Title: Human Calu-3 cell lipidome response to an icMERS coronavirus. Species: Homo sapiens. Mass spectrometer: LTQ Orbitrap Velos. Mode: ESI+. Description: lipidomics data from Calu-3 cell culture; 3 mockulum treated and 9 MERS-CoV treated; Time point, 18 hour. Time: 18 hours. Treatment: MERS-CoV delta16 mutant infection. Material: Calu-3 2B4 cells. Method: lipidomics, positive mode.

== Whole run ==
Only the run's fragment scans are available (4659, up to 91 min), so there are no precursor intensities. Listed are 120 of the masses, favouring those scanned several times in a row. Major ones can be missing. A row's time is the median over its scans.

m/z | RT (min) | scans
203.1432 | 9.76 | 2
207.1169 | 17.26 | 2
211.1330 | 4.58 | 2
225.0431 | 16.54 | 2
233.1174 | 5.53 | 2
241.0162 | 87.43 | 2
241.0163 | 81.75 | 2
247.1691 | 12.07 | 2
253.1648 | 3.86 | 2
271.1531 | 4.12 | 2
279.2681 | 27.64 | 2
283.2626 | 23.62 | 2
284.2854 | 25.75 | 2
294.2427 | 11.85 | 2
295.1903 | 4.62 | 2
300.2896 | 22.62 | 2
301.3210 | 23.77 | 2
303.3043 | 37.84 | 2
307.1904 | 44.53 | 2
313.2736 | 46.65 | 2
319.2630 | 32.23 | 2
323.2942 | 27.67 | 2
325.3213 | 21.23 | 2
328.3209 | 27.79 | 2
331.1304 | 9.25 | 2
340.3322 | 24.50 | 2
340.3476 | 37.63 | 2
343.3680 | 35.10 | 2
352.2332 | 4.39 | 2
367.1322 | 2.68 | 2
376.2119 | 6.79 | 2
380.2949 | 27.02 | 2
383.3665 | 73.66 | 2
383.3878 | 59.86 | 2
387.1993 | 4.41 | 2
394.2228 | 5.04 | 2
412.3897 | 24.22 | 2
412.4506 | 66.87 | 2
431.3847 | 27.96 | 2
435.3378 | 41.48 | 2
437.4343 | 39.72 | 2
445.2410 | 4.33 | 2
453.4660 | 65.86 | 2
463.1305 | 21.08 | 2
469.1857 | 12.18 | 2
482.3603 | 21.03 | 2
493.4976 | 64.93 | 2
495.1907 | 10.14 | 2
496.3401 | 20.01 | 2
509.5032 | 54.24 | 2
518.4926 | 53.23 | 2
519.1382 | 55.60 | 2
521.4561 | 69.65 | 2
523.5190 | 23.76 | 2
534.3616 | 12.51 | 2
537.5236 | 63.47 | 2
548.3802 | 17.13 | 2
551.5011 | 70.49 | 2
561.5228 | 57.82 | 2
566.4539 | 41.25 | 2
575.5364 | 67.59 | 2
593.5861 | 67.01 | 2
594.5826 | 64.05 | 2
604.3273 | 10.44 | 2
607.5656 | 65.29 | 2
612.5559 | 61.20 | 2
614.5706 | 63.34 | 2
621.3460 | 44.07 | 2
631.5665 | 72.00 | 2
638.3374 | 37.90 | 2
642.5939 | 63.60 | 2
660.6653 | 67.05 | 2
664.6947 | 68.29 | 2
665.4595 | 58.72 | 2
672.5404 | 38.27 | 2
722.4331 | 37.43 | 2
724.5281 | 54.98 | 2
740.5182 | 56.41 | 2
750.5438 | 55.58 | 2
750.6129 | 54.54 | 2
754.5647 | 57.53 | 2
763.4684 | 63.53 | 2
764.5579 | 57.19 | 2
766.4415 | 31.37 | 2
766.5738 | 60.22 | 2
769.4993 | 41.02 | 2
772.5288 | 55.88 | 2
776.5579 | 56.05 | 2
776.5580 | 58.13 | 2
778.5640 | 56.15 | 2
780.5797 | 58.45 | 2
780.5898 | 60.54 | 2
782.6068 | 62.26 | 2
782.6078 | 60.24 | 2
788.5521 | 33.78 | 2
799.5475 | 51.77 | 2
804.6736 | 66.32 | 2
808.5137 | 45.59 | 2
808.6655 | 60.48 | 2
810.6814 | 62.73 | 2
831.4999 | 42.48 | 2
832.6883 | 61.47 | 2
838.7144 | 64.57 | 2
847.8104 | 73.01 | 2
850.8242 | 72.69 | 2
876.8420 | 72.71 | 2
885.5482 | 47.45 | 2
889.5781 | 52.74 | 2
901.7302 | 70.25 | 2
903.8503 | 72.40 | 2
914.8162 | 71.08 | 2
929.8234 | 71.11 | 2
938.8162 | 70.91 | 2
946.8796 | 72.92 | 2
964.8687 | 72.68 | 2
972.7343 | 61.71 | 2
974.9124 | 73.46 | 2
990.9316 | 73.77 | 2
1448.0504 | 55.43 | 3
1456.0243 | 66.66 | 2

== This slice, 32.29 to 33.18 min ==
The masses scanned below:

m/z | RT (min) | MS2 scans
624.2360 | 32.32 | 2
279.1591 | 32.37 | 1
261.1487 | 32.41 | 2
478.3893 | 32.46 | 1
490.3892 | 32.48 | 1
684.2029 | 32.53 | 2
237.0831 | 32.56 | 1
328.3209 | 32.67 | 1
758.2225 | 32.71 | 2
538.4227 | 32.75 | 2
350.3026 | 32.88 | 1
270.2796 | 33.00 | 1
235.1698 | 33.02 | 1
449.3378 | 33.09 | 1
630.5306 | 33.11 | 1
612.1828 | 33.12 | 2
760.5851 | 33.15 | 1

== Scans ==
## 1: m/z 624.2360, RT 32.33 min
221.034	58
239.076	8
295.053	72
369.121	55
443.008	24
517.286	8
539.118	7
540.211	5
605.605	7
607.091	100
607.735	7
Likely siloxane background ion. This scan alone may not settle the call. (p = 0.93)

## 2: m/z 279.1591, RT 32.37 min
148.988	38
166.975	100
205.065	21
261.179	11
The ion is C16H23O4+. This scan alone may not settle the call. Much of the strong signal is not assigned to this ion.

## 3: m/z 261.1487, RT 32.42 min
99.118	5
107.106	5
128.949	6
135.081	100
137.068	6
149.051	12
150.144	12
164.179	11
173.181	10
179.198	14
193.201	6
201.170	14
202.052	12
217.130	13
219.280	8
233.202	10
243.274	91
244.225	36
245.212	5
Ion formula probably C16H21O3+. This scan alone may not settle the call. Much of the strong signal is not assigned to this ion.

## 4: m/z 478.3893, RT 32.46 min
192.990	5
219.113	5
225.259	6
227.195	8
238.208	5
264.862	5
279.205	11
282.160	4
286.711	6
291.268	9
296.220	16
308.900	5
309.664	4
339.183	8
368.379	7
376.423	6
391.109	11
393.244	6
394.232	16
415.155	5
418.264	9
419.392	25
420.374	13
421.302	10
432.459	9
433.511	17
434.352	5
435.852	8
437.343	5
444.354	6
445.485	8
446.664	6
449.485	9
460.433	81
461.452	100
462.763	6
Ion formula probably C29H52NO4+. This scan alone may not settle the call.

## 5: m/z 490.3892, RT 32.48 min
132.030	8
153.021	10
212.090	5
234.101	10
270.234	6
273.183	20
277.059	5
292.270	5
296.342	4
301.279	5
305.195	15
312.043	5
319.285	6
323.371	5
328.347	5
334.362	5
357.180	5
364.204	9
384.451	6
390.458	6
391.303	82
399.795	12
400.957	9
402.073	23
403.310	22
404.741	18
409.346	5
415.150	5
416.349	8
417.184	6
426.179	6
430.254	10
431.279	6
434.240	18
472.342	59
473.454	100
Ion formula probably C30H52NO4+. Much of the strong signal is not assigned to this ion.

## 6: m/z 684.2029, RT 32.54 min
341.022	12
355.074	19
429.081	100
Likely siloxane background ion. This scan alone may not settle the call. (p = 0.93)

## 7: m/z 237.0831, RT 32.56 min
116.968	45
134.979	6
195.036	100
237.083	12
Likely inorganic or metal-containing ion. (p = 0.93)

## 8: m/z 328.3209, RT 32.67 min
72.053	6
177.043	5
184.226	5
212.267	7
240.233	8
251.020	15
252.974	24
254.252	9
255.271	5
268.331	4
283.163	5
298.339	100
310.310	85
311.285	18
The ion is C20H42NO2+.

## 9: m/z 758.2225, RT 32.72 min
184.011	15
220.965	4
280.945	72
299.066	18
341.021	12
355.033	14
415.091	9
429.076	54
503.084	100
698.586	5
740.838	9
Likely siloxane background ion. This scan alone may not settle the call. (p = 0.93)

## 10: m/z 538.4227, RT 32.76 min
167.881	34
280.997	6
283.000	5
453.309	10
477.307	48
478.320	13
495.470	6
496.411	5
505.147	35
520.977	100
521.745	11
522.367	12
The ion is C28H61NO6P+. This scan alone may not settle the call.

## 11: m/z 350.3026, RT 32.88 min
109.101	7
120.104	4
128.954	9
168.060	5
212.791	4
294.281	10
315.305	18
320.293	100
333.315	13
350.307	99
Mass differences fit CH2O to 320.293. Low-mass fragments fit 109.101 C8H13+. No formula scored well. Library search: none.

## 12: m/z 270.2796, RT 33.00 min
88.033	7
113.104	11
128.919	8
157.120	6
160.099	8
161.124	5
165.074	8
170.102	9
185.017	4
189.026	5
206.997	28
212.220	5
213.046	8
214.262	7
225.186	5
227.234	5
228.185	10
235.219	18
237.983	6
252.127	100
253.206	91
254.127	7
Ion formula probably C17H36NO+. This scan alone may not settle the call.

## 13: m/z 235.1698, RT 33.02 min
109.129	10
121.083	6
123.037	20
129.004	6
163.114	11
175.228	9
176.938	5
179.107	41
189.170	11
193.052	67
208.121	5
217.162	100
Ion formula probably C15H23O2+. This scan alone may not settle the call.

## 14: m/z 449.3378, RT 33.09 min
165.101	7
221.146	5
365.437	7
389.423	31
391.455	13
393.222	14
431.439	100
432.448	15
Ion formula probably C26H45N2O4+. This scan alone may not settle the call. Much of the strong signal is not assigned to this ion.

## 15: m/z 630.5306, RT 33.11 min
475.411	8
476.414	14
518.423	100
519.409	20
Likely inorganic or metal-containing ion. This scan alone may not settle the call. (p = 0.78)

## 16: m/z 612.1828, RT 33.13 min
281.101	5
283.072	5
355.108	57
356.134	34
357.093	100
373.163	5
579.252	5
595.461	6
Ranked ion formulas (unconfirmed): C29H30N3O12+, score 0.13. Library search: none.

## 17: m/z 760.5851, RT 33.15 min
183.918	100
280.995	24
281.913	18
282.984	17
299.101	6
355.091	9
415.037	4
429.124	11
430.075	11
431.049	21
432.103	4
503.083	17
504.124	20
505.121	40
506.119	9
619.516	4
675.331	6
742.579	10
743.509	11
The ion is C42H83NO8P+. Much of the strong signal is not assigned to this ion.

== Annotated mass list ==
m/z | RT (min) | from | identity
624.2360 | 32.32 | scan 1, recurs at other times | probably a siloxane background ion (perhaps background, or a peak's tail)
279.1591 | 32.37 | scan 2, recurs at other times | probably C16H23O4+ (the spectrum may be mixed) (perhaps background, or a peak's tail)
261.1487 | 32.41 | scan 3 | tentatively C16H21O3+ (the spectrum may be mixed)
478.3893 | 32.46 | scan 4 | tentatively C29H52NO4+
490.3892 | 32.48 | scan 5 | tentatively C30H52NO4+ (the spectrum may be mixed)
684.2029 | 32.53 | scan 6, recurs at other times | probably a siloxane background ion (perhaps background, or a peak's tail)
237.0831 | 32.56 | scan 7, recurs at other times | probably an inorganic or metal-containing ion (perhaps background, or a peak's tail)
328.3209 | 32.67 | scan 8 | probably C20H42NO2+
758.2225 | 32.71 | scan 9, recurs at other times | probably a siloxane background ion (perhaps background, or a peak's tail)
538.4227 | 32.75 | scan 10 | probably C28H61NO6P+
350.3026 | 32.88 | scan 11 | not assigned
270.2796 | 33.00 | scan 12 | tentatively C17H36NO+
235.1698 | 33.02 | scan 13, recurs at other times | tentatively C15H23O2+ (perhaps background, or a peak's tail)
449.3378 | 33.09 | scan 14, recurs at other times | tentatively C26H45N2O4+ (the spectrum may be mixed) (perhaps background, or a peak's tail)
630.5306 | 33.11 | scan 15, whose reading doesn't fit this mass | not assigned
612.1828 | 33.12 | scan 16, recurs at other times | not assigned (perhaps background, or a peak's tail)
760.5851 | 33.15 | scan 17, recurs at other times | probably C42H83NO8P+ (the spectrum may be mixed) (perhaps background, or a peak's tail)